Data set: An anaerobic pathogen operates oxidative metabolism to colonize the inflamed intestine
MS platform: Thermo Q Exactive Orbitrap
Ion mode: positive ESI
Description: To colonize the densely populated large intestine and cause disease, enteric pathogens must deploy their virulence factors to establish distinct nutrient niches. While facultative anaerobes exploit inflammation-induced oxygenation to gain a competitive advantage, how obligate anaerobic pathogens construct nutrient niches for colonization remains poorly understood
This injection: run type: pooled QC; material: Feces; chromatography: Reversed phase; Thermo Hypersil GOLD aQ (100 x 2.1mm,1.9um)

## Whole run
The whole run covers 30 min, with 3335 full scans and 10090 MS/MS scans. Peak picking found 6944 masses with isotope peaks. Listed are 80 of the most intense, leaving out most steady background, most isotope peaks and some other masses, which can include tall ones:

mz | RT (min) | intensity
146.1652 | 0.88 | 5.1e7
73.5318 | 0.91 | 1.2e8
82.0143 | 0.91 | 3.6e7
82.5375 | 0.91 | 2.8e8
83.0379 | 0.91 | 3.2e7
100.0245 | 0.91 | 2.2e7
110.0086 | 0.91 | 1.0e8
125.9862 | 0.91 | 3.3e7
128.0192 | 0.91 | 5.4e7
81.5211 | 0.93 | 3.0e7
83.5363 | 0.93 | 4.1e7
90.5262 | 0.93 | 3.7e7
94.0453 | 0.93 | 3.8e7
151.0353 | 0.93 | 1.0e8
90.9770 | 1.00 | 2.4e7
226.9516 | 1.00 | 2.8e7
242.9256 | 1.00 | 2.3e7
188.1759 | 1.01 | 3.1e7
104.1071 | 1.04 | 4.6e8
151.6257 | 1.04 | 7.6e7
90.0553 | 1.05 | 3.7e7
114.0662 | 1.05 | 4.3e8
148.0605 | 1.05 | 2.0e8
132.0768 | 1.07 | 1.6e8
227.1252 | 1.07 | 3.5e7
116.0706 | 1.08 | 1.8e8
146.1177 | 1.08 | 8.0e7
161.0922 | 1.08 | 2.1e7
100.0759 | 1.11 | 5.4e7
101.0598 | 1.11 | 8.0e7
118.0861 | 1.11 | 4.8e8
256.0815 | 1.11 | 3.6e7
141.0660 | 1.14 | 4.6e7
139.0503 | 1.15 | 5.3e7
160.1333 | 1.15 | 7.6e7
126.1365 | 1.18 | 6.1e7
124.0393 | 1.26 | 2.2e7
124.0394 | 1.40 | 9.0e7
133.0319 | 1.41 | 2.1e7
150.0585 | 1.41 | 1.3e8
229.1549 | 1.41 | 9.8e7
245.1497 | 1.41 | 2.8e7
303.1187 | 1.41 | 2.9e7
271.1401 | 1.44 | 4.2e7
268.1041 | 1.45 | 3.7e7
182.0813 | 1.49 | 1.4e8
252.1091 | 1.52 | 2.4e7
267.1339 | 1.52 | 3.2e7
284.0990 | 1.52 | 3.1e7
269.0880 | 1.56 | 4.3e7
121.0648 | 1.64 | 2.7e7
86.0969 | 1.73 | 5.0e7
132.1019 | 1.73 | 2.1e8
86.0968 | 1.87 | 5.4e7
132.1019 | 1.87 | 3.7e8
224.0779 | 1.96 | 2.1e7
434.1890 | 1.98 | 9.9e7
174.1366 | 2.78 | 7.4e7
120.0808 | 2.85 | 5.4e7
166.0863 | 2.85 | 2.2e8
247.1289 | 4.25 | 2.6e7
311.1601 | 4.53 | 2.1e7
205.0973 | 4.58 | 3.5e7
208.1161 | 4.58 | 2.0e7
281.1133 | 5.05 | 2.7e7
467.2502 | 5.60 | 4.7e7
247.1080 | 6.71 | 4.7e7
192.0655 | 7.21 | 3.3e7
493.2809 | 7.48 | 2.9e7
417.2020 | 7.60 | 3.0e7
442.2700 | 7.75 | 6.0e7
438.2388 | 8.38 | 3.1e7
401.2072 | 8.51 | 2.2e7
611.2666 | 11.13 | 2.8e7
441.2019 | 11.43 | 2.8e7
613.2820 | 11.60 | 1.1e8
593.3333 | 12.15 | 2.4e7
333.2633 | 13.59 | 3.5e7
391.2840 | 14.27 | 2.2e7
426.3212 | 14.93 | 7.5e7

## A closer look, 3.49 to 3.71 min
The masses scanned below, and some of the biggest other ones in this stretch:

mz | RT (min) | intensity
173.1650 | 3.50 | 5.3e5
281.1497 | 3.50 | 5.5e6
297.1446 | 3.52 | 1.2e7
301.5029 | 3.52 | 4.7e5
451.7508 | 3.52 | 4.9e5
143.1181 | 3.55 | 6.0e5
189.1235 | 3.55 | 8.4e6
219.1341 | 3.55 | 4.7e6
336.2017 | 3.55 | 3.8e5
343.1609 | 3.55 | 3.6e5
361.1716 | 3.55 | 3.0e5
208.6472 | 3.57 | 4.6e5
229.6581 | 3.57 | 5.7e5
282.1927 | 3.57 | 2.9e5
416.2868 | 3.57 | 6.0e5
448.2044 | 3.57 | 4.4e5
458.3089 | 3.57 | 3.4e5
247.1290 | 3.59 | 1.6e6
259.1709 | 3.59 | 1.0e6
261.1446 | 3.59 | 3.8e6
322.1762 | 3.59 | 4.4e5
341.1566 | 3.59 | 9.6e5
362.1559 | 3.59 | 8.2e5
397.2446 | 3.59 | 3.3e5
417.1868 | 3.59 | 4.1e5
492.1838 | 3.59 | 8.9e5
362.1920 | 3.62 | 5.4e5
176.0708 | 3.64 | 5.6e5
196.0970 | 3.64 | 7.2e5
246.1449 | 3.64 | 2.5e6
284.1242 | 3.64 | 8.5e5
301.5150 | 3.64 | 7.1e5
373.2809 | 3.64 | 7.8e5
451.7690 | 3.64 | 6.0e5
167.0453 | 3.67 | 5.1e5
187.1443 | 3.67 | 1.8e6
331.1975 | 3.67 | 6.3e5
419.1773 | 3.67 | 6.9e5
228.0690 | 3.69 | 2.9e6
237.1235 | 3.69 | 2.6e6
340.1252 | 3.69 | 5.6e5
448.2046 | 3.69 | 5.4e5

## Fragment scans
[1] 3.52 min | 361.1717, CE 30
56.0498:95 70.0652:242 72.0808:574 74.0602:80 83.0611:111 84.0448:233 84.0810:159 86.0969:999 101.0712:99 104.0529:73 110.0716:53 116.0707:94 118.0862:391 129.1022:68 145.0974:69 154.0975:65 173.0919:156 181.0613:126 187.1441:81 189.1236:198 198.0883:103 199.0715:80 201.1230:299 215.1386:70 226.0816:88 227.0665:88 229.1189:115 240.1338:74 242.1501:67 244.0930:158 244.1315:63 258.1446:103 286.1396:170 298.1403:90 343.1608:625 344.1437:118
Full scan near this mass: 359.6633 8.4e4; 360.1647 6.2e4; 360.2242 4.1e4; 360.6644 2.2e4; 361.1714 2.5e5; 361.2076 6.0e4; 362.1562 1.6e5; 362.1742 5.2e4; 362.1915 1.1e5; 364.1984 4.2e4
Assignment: Neutral losses: H2O to 343.1608, C2H5NO2 to 286.1396. [M+H]+ of C14H24N4O7; a weak lead is Gln-Asp-Val, CC(C)C(NC(=O)C(CC(=O)O)NC(=O)C(N)CCC(N)=O)C(=O)O or something close to it.
Chance of each structure for C14H24N4O7 [M+H]+: Gln-Asp-Val, CC(C)C(NC(=O)C(CC(=O)O)NC(=O)C(N)CCC(N)=O)C(=O)O, p=35%; something else, p=65%

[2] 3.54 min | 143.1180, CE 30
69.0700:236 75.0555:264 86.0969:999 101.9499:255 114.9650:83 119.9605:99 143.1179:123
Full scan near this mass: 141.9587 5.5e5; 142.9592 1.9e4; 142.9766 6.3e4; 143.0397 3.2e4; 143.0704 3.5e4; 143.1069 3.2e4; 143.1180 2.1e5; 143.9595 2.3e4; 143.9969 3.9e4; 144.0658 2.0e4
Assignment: Assigned ions: 86.0969 C5H12N+, 75.0555 C2H7N2O+, 69.0700 C5H9+. The ion is C7H15N2O+.

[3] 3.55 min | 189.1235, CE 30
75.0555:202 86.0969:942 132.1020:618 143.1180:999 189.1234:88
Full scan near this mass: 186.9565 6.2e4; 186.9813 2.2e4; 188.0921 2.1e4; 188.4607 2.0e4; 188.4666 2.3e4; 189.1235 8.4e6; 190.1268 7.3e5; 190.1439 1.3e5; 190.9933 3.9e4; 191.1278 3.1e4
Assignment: Assigned ions: 143.1180 C7H15N2O+, 132.1020 C6H14NO2+, 86.0969 C5H12N+. The ion is C8H17N2O3+.

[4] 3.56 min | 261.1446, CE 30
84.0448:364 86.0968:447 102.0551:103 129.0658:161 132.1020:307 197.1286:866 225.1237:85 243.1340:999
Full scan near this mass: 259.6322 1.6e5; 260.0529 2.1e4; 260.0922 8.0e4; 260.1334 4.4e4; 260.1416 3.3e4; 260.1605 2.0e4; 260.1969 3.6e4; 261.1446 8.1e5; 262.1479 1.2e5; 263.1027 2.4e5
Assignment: C11H21N2O5+; most likely C11H20N2O5 as [M+H]+. No structure assigned.
Chance of each structure for C11H20N2O5 [M+H]+: glutamylisoleucine, CCC(C)C(NC(=O)C(N)CCC(=O)O)C(=O)O, p=43%; Glu-Leu, CC(C)CC(NC(=O)C(N)CCC(=O)O)C(=O)O, p=3%; gamma-Glu-Ile, CCC(C)C(NC(=O)CCC(N)C(=O)O)C(=O)O, p=3%; something else, p=51%

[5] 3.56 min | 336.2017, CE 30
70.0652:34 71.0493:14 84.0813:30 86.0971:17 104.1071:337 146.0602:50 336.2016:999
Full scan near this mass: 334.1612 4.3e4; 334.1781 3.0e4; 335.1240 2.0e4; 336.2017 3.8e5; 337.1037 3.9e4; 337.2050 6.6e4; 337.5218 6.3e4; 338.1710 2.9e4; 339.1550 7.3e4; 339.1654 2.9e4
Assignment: Best ion formula, uncertain: C15H30NO7+.

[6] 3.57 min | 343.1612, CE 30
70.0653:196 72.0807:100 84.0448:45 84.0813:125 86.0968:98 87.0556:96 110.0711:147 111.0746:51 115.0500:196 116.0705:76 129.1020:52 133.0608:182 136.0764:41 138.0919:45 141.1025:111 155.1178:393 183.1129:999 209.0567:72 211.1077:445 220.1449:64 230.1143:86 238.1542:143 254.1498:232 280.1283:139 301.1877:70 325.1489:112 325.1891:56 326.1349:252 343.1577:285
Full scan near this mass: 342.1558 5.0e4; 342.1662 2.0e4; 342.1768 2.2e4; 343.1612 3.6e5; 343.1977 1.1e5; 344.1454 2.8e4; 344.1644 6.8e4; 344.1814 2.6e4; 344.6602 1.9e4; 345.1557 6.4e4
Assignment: Assigned ions: 211.1077 C10H15N2O3+, 183.1129 C9H15N2O2+. The ion is C14H23N4O6+.

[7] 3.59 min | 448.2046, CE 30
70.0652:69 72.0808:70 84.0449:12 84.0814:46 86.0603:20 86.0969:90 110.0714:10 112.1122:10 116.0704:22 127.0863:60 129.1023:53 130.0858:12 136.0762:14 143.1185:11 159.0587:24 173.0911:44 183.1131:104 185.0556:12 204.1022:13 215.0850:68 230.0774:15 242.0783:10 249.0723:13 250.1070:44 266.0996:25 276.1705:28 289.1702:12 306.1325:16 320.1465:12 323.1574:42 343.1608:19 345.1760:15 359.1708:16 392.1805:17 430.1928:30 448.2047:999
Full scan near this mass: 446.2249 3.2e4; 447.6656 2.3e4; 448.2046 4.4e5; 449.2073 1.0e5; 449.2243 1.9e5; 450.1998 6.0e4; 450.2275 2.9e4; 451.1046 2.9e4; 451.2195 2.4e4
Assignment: By mass alone: 129.1023 C6H13N2O+, 127.0863 C6H11N2O+, 86.0969 C5H12N+, 72.0808 C4H10N+, 70.0652 C4H8N+. Commonly read as 86.0969 (leucine or isoleucine immonium), 70.0652 (proline immonium), though other structures fit. Ranked ion formulas (unconfirmed): C17H30N5O9+ 0.20. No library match.

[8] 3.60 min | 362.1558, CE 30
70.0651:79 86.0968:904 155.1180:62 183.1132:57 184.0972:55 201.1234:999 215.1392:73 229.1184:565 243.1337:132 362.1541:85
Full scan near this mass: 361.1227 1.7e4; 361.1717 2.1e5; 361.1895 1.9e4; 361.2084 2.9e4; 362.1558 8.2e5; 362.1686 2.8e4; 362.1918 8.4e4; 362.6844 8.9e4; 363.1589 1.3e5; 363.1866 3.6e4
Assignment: C14H24N3O8+; most likely C14H23N3O8 as [M+H]+. No structure assigned.
Chance of each structure for C14H23N3O8 [M+H]+: Asp-Ile-Asp, CCC(C)C(NC(=O)C(N)CC(=O)O)C(=O)NC(CC(=O)O)C(=O)O, p=10%; Asp-Leu-Asp, CC(C)CC(NC(=O)C(N)CC(=O)O)C(=O)NC(CC(=O)O)C(=O)O, p=8%; CC(C)CC(NC(=O)CC(N)C(=O)O)C(=O)NC(CC(=O)O)C(=O)O (in silico), p=4%; something else, p=78%

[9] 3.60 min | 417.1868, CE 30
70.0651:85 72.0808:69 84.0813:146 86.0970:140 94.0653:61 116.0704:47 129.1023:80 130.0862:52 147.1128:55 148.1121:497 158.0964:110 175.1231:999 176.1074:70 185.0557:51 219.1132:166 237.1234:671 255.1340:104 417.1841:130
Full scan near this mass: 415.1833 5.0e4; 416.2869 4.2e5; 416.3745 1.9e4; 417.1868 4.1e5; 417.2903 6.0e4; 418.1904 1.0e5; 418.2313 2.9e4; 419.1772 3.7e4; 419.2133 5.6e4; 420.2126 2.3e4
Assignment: Neutral losses: C6H10O5 to 255.1340, C6H12O6 to 237.1234. By mass alone: 158.0964 C11H12N+, 148.1121 C10H14N+, 86.0970 C5H12N+, 84.0813 C5H10N+, 70.0651 C4H8N+. No confident formula. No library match.

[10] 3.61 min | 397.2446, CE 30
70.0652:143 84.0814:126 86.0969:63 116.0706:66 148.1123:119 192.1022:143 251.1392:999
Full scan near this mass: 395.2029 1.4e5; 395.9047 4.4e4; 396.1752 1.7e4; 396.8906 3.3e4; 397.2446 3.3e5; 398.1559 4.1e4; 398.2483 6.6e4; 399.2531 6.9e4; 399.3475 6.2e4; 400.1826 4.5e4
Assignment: Best ion formula, uncertain: C19H33N4O5+.

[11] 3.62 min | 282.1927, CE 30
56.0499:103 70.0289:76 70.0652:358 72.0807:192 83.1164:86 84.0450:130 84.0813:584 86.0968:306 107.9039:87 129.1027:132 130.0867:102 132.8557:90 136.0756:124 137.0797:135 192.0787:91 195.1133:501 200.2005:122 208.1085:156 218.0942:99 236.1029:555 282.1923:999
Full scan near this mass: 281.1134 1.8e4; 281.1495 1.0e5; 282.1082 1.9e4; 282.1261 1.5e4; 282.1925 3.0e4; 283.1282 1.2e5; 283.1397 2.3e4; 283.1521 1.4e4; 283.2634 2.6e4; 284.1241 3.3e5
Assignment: By mass alone: 129.1027 C6H13N2O+, 86.0968 C5H12N+, 84.0813 C5H10N+, 72.0807 C4H10N+, 70.0652 C4H8N+. Commonly read as 86.0968 (leucine or isoleucine immonium), 84.0813 (lysine or pipecolate immonium), 70.0652 (proline immonium), though other structures fit. No confident formula. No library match. The spectrum may be mixed.

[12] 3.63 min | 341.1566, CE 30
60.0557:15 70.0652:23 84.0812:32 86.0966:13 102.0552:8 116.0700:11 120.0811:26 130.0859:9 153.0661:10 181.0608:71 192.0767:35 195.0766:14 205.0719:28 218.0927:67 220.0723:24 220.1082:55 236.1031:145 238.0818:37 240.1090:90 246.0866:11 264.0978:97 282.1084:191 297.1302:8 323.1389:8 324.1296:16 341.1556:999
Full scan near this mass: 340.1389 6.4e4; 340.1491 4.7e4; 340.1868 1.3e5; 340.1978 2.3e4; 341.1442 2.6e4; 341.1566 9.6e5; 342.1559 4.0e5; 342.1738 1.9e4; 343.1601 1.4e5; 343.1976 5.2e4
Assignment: By mass alone: 120.0811 C8H10N+, 86.0966 C5H12N+, 84.0812 C5H10N+, 70.0652 C4H8N+. Commonly read as 84.0812 (lysine or pipecolate immonium), though other structures fit. No confident formula. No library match.

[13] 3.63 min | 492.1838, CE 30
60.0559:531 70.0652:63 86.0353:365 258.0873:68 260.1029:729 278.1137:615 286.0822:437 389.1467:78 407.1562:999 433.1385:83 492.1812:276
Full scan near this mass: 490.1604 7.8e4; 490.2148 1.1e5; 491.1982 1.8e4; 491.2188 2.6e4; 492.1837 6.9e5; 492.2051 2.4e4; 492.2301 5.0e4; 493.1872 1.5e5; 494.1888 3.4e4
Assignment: By mass alone: 70.0652 C4H8N+. No confident formula. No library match.

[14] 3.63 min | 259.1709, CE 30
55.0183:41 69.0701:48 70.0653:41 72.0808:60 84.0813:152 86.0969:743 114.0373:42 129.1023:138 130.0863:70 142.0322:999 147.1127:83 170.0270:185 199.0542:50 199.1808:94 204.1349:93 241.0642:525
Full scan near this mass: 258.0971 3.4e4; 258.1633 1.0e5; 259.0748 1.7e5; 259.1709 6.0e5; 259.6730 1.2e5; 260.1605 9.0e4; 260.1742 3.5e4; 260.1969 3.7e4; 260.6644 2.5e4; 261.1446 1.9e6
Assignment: No confident formula. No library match.

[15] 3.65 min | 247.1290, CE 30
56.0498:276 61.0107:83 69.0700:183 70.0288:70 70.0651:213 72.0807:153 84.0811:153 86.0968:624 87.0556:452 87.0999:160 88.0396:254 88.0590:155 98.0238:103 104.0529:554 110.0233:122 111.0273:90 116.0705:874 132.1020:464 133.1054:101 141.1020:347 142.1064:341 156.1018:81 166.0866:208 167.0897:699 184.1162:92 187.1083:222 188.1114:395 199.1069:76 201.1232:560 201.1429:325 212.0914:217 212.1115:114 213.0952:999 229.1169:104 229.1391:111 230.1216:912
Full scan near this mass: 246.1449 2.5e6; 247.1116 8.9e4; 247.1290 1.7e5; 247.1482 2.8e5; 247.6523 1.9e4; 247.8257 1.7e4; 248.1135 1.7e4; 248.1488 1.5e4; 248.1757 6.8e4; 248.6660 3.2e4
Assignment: Neutral losses: CH2O2 to 201.1232. C10H19N2O5+; most likely C10H18N2O5 as [M+H]+. No structure assigned. A better scan would help confirm this. The spectrum may be mixed.
Chance of each structure for C10H18N2O5 [M+H]+: Asp-Ile, CCC(C)C(NC(=O)C(N)CC(=O)O)C(=O)O, p=25%; aspartylleucine, CC(C)CC(NC(=O)C(N)CC(=O)O)C(=O)O, p=24%; something else, p=51%

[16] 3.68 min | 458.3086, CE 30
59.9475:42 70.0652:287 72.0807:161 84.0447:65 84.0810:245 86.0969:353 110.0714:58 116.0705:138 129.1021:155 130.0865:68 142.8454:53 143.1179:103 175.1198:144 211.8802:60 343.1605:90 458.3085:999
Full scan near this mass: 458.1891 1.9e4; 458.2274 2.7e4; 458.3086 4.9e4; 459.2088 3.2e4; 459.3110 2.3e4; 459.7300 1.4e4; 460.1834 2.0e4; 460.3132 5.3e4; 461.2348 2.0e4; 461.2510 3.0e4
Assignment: C20H40N7O5+; most likely C20H39N7O5 as [M+H]+. No structure assigned. A better scan would help confirm this.

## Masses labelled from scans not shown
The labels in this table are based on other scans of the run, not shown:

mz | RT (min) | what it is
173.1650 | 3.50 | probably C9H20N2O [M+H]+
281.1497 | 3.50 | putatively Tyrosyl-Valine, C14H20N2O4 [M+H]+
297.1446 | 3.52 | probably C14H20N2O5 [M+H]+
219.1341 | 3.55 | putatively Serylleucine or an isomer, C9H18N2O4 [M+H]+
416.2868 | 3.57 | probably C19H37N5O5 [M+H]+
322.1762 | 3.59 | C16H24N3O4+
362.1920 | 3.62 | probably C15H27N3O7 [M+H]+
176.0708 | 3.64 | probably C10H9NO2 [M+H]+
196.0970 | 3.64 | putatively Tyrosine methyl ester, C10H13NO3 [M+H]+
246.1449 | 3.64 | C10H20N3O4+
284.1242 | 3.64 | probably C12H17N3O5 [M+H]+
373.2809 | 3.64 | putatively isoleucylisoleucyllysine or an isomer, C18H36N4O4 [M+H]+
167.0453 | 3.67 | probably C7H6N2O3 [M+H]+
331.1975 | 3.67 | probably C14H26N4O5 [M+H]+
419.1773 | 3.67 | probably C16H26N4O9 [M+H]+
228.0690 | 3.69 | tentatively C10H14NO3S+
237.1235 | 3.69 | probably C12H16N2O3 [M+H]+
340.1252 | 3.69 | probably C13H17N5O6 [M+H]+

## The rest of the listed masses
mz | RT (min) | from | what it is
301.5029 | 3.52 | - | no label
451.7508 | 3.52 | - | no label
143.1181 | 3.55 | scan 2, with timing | C7H15N2O+, probably an in-source fragment of the molecule that gives 189.1235 (C8H17N2O3+)
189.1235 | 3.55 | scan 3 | C8H17N2O3+
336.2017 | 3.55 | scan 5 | tentatively C15H30NO7+
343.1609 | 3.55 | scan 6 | C14H23N4O6+
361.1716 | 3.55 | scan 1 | tentatively Gln-Asp-Val or an isomer, C14H24N4O7 [M+H]+
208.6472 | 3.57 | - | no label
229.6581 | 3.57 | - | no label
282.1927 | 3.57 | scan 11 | no label
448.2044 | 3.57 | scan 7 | no label
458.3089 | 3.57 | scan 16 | probably C20H39N7O5 [M+H]+
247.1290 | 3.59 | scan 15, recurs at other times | probably C10H18N2O5 [M+H]+ (the spectrum may be mixed) (perhaps background, or a peak's tail)
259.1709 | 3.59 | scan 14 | no label
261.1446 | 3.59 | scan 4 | probably C11H20N2O5 [M+H]+
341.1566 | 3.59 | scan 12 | no label
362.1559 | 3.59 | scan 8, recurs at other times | probably C14H23N3O8 [M+H]+ (perhaps background, or a peak's tail)
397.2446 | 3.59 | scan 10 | tentatively C19H33N4O5+
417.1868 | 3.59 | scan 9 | no label
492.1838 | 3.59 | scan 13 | no label
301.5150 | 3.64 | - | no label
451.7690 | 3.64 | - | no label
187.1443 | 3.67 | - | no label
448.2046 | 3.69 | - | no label